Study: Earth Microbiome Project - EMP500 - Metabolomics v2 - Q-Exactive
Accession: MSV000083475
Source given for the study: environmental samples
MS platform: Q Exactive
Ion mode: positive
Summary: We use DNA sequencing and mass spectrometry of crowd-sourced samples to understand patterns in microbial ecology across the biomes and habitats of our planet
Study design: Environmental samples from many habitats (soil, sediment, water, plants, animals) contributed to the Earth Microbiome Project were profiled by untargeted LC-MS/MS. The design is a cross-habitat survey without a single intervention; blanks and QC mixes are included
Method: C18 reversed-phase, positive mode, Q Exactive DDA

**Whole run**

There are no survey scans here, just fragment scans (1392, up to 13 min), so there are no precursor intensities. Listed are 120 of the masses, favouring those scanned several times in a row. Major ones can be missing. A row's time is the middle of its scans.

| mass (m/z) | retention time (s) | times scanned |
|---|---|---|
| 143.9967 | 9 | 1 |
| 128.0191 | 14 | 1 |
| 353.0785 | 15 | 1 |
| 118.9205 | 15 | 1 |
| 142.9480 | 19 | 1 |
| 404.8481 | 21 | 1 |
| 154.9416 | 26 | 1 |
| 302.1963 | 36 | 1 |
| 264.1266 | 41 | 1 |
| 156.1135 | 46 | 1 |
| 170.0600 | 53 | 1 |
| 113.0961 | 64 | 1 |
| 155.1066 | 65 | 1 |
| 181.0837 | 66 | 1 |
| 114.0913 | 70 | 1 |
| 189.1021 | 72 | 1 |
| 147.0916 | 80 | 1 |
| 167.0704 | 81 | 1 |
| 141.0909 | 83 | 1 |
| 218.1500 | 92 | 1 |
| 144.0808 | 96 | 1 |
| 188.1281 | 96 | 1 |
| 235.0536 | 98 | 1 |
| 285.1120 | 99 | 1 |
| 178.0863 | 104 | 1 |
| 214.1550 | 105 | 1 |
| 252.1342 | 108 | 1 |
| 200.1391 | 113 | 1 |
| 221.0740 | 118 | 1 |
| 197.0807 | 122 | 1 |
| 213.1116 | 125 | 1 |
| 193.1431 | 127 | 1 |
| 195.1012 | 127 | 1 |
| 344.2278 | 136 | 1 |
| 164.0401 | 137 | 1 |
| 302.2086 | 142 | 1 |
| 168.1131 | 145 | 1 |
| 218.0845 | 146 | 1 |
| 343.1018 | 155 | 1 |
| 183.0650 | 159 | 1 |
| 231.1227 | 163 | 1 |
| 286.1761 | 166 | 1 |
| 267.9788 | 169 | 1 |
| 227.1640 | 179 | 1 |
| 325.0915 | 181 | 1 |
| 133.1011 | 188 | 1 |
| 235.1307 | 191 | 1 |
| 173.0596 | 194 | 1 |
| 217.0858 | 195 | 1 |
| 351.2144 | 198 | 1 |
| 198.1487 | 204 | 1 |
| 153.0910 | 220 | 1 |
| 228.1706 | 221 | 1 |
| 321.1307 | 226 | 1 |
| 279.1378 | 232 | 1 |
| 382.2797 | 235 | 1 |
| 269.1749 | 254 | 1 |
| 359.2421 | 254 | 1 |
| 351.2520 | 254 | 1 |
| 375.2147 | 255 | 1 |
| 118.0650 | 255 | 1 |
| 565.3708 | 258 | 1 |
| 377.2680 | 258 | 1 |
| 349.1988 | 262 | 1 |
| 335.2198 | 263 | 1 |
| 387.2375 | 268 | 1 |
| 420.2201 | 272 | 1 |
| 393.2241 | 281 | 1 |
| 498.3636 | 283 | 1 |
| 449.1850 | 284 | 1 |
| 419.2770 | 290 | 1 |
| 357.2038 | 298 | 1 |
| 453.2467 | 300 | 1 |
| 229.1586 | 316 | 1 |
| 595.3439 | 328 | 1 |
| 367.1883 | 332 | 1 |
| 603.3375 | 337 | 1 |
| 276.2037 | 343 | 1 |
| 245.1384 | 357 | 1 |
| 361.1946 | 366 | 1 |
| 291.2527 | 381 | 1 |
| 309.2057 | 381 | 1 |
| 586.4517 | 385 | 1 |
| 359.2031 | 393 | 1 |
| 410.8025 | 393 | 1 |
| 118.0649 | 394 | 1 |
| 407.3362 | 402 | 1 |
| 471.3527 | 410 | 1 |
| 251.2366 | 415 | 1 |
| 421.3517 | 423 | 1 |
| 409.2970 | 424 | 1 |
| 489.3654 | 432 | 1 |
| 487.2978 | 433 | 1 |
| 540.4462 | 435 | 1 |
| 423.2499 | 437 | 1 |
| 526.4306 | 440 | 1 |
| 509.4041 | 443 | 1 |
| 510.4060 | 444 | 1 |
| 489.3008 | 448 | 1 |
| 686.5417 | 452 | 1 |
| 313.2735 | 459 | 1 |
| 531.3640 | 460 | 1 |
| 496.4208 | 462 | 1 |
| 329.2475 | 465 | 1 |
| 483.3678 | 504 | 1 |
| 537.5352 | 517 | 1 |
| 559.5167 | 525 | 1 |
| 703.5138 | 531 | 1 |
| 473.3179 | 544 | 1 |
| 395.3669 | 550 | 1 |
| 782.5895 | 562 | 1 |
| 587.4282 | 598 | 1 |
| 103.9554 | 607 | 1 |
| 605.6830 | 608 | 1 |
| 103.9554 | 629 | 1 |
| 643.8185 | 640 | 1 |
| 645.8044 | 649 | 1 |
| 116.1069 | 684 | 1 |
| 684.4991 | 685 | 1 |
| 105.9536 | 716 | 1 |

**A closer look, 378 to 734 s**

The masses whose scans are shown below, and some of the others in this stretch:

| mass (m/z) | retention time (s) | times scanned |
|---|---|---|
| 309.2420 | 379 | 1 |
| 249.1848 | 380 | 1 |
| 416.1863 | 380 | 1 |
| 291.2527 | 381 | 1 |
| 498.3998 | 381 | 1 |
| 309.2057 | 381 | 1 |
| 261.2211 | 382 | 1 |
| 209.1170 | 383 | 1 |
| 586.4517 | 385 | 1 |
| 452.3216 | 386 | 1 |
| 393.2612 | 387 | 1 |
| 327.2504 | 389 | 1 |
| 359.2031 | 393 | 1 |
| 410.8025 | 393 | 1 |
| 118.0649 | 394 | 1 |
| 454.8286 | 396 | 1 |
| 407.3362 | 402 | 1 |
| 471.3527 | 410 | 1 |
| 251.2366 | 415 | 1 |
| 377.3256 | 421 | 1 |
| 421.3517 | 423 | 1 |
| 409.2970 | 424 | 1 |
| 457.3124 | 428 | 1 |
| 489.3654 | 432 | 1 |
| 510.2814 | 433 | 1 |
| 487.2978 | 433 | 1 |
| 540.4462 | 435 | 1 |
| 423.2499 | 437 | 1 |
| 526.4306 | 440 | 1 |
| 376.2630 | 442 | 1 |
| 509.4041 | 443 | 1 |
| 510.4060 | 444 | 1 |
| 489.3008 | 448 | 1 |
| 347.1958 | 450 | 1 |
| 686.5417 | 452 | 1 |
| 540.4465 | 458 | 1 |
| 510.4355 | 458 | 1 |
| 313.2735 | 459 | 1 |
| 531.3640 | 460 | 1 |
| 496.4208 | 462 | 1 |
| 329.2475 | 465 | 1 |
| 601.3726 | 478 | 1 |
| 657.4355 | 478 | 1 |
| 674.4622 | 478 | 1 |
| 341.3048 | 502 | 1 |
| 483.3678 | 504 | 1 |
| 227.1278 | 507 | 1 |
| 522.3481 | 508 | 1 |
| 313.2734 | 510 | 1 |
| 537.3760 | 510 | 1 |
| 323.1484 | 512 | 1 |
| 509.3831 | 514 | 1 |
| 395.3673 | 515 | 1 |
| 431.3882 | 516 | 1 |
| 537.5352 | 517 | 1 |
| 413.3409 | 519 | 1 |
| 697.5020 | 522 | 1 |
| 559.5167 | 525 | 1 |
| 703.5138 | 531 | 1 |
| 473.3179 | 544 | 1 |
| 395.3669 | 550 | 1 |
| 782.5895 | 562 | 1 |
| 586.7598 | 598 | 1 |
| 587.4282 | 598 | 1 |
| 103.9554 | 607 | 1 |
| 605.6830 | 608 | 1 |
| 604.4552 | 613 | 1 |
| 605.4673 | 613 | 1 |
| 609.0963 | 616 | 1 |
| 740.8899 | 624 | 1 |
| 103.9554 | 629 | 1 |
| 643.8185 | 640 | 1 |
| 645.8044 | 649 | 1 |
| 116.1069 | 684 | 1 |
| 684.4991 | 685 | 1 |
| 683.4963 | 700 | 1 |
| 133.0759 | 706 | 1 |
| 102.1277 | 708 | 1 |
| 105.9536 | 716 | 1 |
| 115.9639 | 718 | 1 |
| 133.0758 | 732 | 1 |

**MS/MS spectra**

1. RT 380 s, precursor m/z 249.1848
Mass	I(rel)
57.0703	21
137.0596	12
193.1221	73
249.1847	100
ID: Likely 3',5'-Bis(tert-butyl)-4'-hydroxyacetophenone, CC(=O)c1cc(C(C)(C)C)c(O)c(C(C)(C)C)c1 (C16H24O2, [M+H]+).
Candidates for C16H24O2 [M+H]+, with the chance of each: 3',5'-Bis(tert-butyl)-4'-hydroxyacetophenone, CC(=O)c1cc(C(C)(C)C)c(O)c(C(C)(C)C)c1: 0.76 | 1-(3,5-ditert-butyl-2-hydroxyphenyl)ethanone, CC(=O)c1cc(C(C)(C)C)cc(C(C)(C)C)c1O: 0.03 | 7-tert-butyl-2,2,8-trimethyl-3,4-dihydrochromen-6-ol, Cc1c2c(cc(O)c1C(C)(C)C)CCC(C)(C)O2: 0.03 | something else: 0.18
Assigned peaks: 249.1847 = C16H25O2+ (precursor) | 193.1221 = C12H17O2+ (piece *c1cc(C(C)=O)cc(C(C)(C)C)c1O) | 137.0596 = C8H9O2+ | 57.0703 = C4H9+ (piece *C(C)(C)C)

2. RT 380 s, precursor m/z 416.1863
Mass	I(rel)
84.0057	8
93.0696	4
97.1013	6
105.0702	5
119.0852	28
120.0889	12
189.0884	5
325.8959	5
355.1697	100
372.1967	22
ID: Precursor loses CO2 to 372.1967. By mass alone: 119.0852 C9H11+, 97.1013 C7H13+.

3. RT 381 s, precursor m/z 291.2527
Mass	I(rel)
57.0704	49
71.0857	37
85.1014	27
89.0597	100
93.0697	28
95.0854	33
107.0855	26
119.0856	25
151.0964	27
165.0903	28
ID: Ion formula probably C16H35O4+.
Candidates for C16H34O4 [M+H]+, with the chance of each: 2-[2-(2-decoxyethoxy)ethoxy]ethanol, CCCCCCCCCCOCCOCCOCCO: 0.05 | 1-[2-(2-hydroxyethoxy)ethoxy]dodecan-1-ol, CCCCCCCCCCCC(O)OCCOCCO: 0.04 | 2-[2-[2-(7-methylnonoxy)ethoxy]ethoxy]ethanol, CCC(C)CCCCCCOCCOCCOCCO: 0.04 | something else: 0.87
Assigned peaks: 151.0964 = C6H15O4+ | 119.0856 = C9H11+ | 107.0855 = C8H11+ | 95.0854 = C7H11+ | 93.0697 = C7H9+ | 85.1014 = C6H13+ | 71.0857 = C5H11+ | 57.0704 = C4H9+

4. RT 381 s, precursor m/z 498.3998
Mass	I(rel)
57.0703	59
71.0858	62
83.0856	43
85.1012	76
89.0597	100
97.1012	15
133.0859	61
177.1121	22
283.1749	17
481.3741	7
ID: [M+NH4]+ of C25H52O8; a weak lead is CCCCCCCCCCCOCCOCCOCCOCCOCCOCCOCCO or something close to it. Likely class: Organooxygen compounds.
Assigned peaks: 481.3741 = C25H53O8+ loss of NH3 | 283.1749 = C12H27O7+ | 177.1121 = C8H17O4+ | 133.0859 = C6H13O3+ | 97.1012 = C7H13+ | 89.0597 = C4H9O2+ | 85.1012 = C6H13+ | 83.0856 = C6H11+ | 71.0858 = C5H11+ | 57.0703 = C4H9+

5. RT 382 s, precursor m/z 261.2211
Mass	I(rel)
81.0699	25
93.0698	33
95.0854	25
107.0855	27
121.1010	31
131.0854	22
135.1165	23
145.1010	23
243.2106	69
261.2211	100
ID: A weak lead: FA 18:3, C18H30O2, [M+H-H2O]+.
Assigned peaks: 261.2211 = C18H29O+ (precursor) | 243.2106 = C18H27+ loss of H2O | 145.1010 = C11H13+ | 135.1165 = C10H15+ | 131.0854 = C10H11+ | 121.1010 = C9H13+ | 107.0855 = C8H11+ | 95.0854 = C7H11+ | 93.0698 = C7H9+ | 81.0699 = C6H9+

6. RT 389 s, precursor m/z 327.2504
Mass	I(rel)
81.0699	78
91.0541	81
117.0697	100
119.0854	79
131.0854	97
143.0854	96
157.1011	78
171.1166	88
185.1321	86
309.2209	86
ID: By mass alone: 119.0854 C9H11+, 117.0697 C9H9+, 91.0541 C7H7+, 81.0699 C6H9+. Often a marker: 91.0541 (benzyl or tropylium); isomers are possible.

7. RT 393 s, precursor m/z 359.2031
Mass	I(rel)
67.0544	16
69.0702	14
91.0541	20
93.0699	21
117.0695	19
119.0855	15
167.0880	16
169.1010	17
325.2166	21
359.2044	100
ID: Formula candidates: C22H31O2S+ 0.15. By mass alone: 169.1010 C13H13+, 119.0855 C9H11+, 117.0695 C9H9+, 93.0699 C7H9+, 91.0541 C7H7+, 69.0702 C5H9+, 67.0544 C5H7+. Often a marker: 91.0541 (benzyl or tropylium); isomers are possible.

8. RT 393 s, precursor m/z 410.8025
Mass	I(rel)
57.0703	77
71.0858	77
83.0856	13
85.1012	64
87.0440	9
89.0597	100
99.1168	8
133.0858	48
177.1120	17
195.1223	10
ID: By mass alone: 133.0858 C6H13O3+, 99.1168 C7H15+, 89.0597 C4H9O2+, 87.0440 C4H7O2+, 85.1012 C6H13+, 83.0856 C6H11+, 71.0858 C5H11+, 57.0703 C4H9+. Often a marker: 133.0858 (polyethylene glycol unit), 89.0597 (polyethylene glycol unit); isomers are possible.

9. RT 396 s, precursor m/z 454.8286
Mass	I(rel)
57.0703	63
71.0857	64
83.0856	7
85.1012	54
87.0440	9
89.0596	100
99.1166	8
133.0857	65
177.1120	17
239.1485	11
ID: By mass alone: 133.0857 C6H13O3+, 99.1166 C7H15+, 89.0596 C4H9O2+, 87.0440 C4H7O2+, 85.1012 C6H13+, 83.0856 C6H11+, 71.0857 C5H11+, 57.0703 C4H9+. Often a marker: 133.0857 (polyethylene glycol unit), 89.0596 (polyethylene glycol unit); isomers are possible.

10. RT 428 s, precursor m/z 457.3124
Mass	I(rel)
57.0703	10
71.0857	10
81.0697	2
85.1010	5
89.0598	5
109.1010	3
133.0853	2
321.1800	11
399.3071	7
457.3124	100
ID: By mass alone: 133.0853 C6H13O3+, 109.1010 C8H13+, 89.0598 C4H9O2+, 85.1010 C6H13+, 81.0697 C6H9+, 71.0857 C5H11+, 57.0703 C4H9+. Often a marker: 133.0853 (polyethylene glycol unit), 89.0598 (polyethylene glycol unit); isomers are possible.

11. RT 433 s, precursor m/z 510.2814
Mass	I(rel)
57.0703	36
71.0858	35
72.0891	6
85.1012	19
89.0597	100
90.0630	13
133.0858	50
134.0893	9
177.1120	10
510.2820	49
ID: Formula candidates: C23H45NO9P+ 0.26. By mass alone: 133.0858 C6H13O3+, 89.0597 C4H9O2+, 85.1012 C6H13+, 71.0858 C5H11+, 57.0703 C4H9+. Often a marker: 133.0858 (polyethylene glycol unit), 89.0597 (polyethylene glycol unit); isomers are possible.

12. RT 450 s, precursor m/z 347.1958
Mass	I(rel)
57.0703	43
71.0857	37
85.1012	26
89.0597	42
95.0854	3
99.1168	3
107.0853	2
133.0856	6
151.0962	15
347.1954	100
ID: By mass alone: 151.0962 C6H15O4+, 133.0856 C6H13O3+, 99.1168 C7H15+, 95.0854 C7H11+, 89.0597 C4H9O2+, 85.1012 C6H13+, 71.0857 C5H11+. Often a marker: 89.0597 (polyethylene glycol unit); isomers are possible.

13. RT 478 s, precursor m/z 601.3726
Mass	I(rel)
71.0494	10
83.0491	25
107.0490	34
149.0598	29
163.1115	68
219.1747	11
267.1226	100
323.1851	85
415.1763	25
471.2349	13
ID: Ion formula probably C35H53O8+.
Candidates for C35H52O8 [M+H]+, with the chance of each: CC(C)(C)c1cc(CCC(=O)OCC(CO)(CO)COC(=O)CCc2cc(C(C)(C)C)c(O)c(C(C)(C)C)c2)ccc1O (in silico): 0.16 | something else: 0.84
Assigned peaks: 323.1851 = C18H27O5+ | 267.1226 = C14H19O5+ | 219.1747 = C15H23O+ | 163.1115 = C11H15O+ | 149.0598 = C9H9O2+ | 107.0490 = C7H7O+ | 83.0491 = C5H7O+ | 71.0494 = C4H7O+

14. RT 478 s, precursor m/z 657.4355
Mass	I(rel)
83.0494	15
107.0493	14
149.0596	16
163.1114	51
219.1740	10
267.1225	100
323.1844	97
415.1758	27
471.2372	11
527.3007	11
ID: [M+H]+ of C39H60O8; best candidate, uncertain: CC(C)(C)c1cc(CCC(=O)OCC(CO)(CO)COC(=O)CCc2cc(C(C)(C)C)c(O)c(C(C)(C)C)c2)cc(C(C)(C)C)c1O. Likely class: Benzene and substituted derivatives.
Candidates for C39H60O8 [M+H]+, with the chance of each: CC(C)(C)c1cc(CCC(=O)OCC(CO)(CO)COC(=O)CCc2cc(C(C)(C)C)c(O)c(C(C)(C)C)c2)cc(C(C)(C)C)c1O: 0.62 | CC(C)(C)c1cc(CCC(=O)OCC(C)(COC(=O)CCc2cc(C(C)(C)C)c(O)c(C(C)(C)C)c2)C(O)O)cc(C(C)(C)C)c1O: 0.07 | something else: 0.31
Assigned peaks: 527.3007 = C31H43O7+ | 471.2372 = C27H35O7+ | 415.1758 = C23H27O7+ | 323.1844 = C18H27O5+ | 267.1225 = C14H19O5+ | 219.1740 = C15H23O+ | 163.1114 = C11H15O+ | 149.0596 = C9H9O2+ | 107.0493 = C7H7O+ | 83.0494 = C5H7O+

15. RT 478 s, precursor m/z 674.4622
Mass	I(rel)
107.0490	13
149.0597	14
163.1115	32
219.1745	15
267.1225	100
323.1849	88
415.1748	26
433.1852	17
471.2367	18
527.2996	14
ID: Appears at about the same time as scan 14, and together they fit one molecule, C39H60O8, as [M+H]+ there and [M+NH4]+ here. Likely CC(C)(C)c1cc(CCC(=O)OCC(CO)(CO)COC(=O)CCc2cc(C(C)(C)C)c(O)c(C(C)(C)C)c2)cc(C(C)(C)C)c1O (C39H60O8, [M+NH4]+). Likely class: Benzene and substituted derivatives.
Candidates for C39H60O8 [M+NH4]+, with the chance of each: CC(C)(C)c1cc(CCC(=O)OCC(CO)(CO)COC(=O)CCc2cc(C(C)(C)C)c(O)c(C(C)(C)C)c2)cc(C(C)(C)C)c1O: 0.77 | something else: 0.23
Assigned peaks: 433.1852 = C23H29O8+ | 323.1849 = C18H27O5+ | 267.1225 = C14H19O5+ | 219.1745 = C15H23O+ (piece *Cc1cc(C(C)(C)C)c(O)c(C(C)(C)C)c1) | 163.1115 = C11H15O+ | 149.0597 = C9H9O2+ | 107.0490 = C7H7O+ hydroxybenzyl

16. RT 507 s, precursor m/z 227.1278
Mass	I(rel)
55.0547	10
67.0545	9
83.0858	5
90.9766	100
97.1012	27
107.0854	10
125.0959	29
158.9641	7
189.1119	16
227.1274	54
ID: The ion is C12H19O4+.

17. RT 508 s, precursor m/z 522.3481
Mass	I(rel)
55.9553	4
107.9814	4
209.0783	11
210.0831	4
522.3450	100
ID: Ion formula probably C28H50NaO7+.

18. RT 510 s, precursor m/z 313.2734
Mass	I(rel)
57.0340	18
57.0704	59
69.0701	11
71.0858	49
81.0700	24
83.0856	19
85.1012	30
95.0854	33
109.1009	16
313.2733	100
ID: Likely the lipid MG 16:0 (C19H38O4, [M+H-H2O]+).
Assigned peaks: 313.2733 = C19H37O3+ (precursor) | 109.1009 = C8H13+ | 95.0854 = C7H11+ | 85.1012 = C6H13+ | 83.0856 = C6H11+ | 81.0700 = C6H9+ | 71.0858 = C5H11+ | 69.0701 = C5H9+ | 57.0704 = C4H9+ | 57.0340 = C3H5O+

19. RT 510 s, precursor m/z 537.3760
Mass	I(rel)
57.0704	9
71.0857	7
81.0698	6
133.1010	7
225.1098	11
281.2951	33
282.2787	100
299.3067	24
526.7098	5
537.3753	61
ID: Ion formula probably C29H54NaO7+. Some main peaks are unassigned, so the spectrum may be mixed.

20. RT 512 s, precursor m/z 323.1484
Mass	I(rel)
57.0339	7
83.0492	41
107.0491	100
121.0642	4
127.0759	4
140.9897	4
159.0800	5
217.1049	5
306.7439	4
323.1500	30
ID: Ion formula probably C17H23O6+. May be an in-source fragment.
Assigned peaks: 323.1500 = C17H23O6+ (precursor) | 159.0800 = C11H11O+ | 127.0759 = C7H11O2+ | 121.0642 = C8H9O+ | 107.0491 = C7H7O+ | 83.0492 = C5H7O+ | 57.0339 = C3H5O+

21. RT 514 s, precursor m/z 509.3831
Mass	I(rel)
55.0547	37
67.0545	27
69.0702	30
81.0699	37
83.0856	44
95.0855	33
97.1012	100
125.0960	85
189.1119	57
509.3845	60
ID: Ion formula probably C30H53O6+.
Assigned peaks: 509.3845 = C30H53O6+ (precursor) | 189.1119 = C9H17O4+ | 125.0960 = C8H13O+ | 97.1012 = C7H13+ | 95.0855 = C7H11+ | 83.0856 = C6H11+ | 81.0699 = C6H9+ | 69.0702 = C5H9+ | 67.0545 = C5H7+ | 55.0547 = C4H7+

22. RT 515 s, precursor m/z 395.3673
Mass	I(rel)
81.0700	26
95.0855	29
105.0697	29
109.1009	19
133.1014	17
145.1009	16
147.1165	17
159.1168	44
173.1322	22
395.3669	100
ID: C29H47+; most likely C29H50O2 as [M+H-2H2O]+. No structure assigned. Likely class: Steroids and steroid derivatives.
Assigned peaks: 395.3669 = C29H47+ (precursor) | 173.1322 = C13H17+ | 159.1168 = C12H15+ | 147.1165 = C11H15+ | 145.1009 = C11H13+ | 133.1014 = C10H13+ | 109.1009 = C8H13+ | 105.0697 = C8H9+ | 95.0855 = C7H11+ | 81.0700 = C6H9+

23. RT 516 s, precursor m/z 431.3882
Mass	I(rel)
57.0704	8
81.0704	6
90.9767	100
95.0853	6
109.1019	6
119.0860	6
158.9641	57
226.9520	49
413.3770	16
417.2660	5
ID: The ion is C29H51O2+. This ion alone may not settle the call. Some main peaks are unassigned, so the spectrum may be mixed.

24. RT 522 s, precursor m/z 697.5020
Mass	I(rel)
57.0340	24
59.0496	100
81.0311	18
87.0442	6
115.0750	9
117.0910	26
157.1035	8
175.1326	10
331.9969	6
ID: By mass alone: 117.0910 C6H13O2+, 115.0750 C6H11O2+, 87.0442 C4H7O2+, 59.0496 C3H7O+.

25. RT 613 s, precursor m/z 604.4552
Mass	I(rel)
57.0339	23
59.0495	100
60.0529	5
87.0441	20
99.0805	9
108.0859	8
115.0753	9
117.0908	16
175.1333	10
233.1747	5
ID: Formula candidates: C36H62NO6+ 0.33. By mass alone: 117.0908 C6H13O2+, 115.0753 C6H11O2+, 99.0805 C6H11O+, 87.0441 C4H7O2+, 59.0495 C3H7O+, 57.0339 C3H5O+.

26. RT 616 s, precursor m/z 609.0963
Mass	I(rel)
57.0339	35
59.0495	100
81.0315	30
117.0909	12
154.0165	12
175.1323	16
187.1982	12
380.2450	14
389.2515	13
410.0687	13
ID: By mass alone: 117.0909 C6H13O2+, 59.0495 C3H7O+, 57.0339 C3H5O+.

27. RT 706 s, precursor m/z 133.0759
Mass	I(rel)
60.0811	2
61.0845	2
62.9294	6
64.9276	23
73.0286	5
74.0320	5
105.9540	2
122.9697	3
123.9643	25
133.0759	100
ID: Unassigned.

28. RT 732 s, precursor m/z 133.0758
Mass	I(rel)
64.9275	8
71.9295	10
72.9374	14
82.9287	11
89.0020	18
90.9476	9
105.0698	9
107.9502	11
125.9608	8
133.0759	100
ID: Ion formula probably C8H9N2+. This spectrum alone may not be enough to confirm it.

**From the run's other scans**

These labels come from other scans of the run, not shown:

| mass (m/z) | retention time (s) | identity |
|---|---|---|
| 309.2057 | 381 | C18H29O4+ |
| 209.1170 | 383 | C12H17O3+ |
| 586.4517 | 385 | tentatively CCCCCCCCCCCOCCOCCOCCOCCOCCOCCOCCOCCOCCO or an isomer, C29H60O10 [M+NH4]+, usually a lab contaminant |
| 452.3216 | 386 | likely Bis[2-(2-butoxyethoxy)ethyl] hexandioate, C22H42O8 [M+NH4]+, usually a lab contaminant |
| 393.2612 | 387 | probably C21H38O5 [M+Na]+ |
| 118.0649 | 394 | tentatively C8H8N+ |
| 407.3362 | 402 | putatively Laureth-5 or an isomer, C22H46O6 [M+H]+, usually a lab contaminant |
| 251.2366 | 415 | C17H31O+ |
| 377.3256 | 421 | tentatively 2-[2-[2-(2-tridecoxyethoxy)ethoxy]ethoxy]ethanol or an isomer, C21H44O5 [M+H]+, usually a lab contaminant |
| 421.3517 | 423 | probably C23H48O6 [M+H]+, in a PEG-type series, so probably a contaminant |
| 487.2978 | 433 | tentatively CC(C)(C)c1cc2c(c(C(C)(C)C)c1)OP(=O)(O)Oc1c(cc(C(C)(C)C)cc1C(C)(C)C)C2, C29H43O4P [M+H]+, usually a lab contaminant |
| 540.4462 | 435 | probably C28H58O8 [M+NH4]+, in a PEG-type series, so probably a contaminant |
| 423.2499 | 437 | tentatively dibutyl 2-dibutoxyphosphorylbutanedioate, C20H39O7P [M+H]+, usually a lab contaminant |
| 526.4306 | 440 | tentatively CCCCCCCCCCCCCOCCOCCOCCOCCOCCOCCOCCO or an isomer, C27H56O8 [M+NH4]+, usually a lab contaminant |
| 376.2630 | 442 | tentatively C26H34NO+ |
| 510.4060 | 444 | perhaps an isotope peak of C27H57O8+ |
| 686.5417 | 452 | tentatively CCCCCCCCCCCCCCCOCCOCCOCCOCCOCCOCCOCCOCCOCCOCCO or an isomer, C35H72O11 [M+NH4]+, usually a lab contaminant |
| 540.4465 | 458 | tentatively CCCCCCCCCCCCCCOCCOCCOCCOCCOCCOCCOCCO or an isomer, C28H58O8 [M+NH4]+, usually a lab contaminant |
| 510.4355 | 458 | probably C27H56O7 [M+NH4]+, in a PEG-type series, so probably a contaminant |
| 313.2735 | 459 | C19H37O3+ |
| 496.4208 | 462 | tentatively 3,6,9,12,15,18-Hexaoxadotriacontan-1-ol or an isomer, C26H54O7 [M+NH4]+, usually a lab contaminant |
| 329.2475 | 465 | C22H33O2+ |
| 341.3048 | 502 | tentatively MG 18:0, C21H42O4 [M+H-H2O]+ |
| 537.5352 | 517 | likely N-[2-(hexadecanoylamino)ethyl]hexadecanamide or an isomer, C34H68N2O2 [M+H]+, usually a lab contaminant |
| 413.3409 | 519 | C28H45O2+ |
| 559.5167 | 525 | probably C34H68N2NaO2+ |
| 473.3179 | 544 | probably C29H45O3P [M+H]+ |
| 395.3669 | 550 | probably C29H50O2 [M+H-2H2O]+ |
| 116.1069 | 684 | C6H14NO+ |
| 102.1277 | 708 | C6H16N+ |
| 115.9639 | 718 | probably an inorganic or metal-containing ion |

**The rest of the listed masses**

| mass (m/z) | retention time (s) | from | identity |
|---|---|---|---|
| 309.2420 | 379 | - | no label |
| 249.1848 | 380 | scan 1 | likely 3',5'-Bis(tert-butyl)-4'-hydroxyacetophenone, C16H24O2 [M+H]+, usually a lab contaminant |
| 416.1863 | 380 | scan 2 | no label |
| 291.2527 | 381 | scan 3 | tentatively C16H35O4+ |
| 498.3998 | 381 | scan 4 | tentatively CCCCCCCCCCCOCCOCCOCCOCCOCCOCCOCCO or an isomer, C25H52O8 [M+NH4]+, usually a lab contaminant |
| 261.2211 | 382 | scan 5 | tentatively FA 18:3, C18H30O2 [M+H-H2O]+ |
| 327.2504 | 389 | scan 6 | no label |
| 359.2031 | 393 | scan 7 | no label |
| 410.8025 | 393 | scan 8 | no label |
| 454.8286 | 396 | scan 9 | no label |
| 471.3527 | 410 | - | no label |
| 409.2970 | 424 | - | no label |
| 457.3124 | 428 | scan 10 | no label |
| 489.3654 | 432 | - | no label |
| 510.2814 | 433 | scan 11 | no label |
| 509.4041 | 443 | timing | probably [M+H]+ of the molecule that gives 526.4306 (tentatively CCCCCCCCCCCCCOCCOCCOCCOCCOCCOCCOCCO or an isomer), usually a lab contaminant |
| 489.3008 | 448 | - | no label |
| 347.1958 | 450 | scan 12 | no label |
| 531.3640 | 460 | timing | probably [M+K]+ of the molecule that gives 510.4355 (C27H56O7), in a PEG-type series, so probably a contaminant |
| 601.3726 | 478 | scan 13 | tentatively C35H53O8+ |
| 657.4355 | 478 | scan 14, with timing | probably [M+H]+ of the molecule that gives 674.4622 (C39H60O8), usually a lab contaminant |
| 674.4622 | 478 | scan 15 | likely CC(C)(C)c1cc(CCC(=O)OCC(CO)(CO)COC(=O)CCc2cc(C(C)(C)C)c(O)c(C(C)(C)C)c2)cc(C(C)(C)C)c1O, C39H60O8 [M+NH4]+, usually a lab contaminant |
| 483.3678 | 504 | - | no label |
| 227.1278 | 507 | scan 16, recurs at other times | probably C12H19O4+ (perhaps background, or a peak's tail) |
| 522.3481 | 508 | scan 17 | perhaps an isotope peak of C28H50NaO7+ |
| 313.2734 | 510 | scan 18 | likely MG 16:0, C19H38O4 [M+H-H2O]+ |
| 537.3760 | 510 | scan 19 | tentatively C29H54NaO7+ (the spectrum may be mixed) |
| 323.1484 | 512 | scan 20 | tentatively C17H23O6+ |
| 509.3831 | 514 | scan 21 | tentatively C30H53O6+ |
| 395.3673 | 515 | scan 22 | probably C29H50O2 [M+H-2H2O]+ |
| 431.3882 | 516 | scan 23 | probably C29H51O2+ (the spectrum may be mixed) |
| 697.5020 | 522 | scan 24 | no label |
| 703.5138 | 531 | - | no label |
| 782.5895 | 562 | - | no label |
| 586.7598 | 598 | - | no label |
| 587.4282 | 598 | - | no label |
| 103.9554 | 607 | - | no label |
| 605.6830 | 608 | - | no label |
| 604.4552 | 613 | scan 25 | no label |
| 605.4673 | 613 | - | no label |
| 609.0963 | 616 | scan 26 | no label |
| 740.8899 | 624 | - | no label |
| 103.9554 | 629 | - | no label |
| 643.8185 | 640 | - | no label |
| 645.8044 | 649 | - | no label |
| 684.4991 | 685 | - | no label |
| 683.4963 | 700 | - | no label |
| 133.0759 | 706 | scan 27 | no label |
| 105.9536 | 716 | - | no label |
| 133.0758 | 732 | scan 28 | tentatively C8H9N2+ |

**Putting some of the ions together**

- At 440 s, 2 masses probably come from one molecule, tentatively CCCCCCCCCCCCCOCCOCCOCCOCCOCCOCCOCCO or an isomer (C27H56O8), usually a lab contaminant: 526.4306 [M+NH4]+ and 509.4041 [M+H]+.
- At 458 s, 2 masses probably come from one molecule, C27H56O7, in a PEG-type series, so probably a contaminant: 510.4355 [M+NH4]+ and 531.3640 [M+K]+.
- At 478 s, 2 masses probably come from one molecule, likely CC(C)(C)c1cc(CCC(=O)OCC(CO)(CO)COC(=O)CCc2cc(C(C)(C)C)c(O)c(C(C)(C)C)c2)cc(C(C)(C)C)c1O (C39H60O8), usually a lab contaminant: 674.4622 [M+NH4]+ and 657.4355 [M+H]+.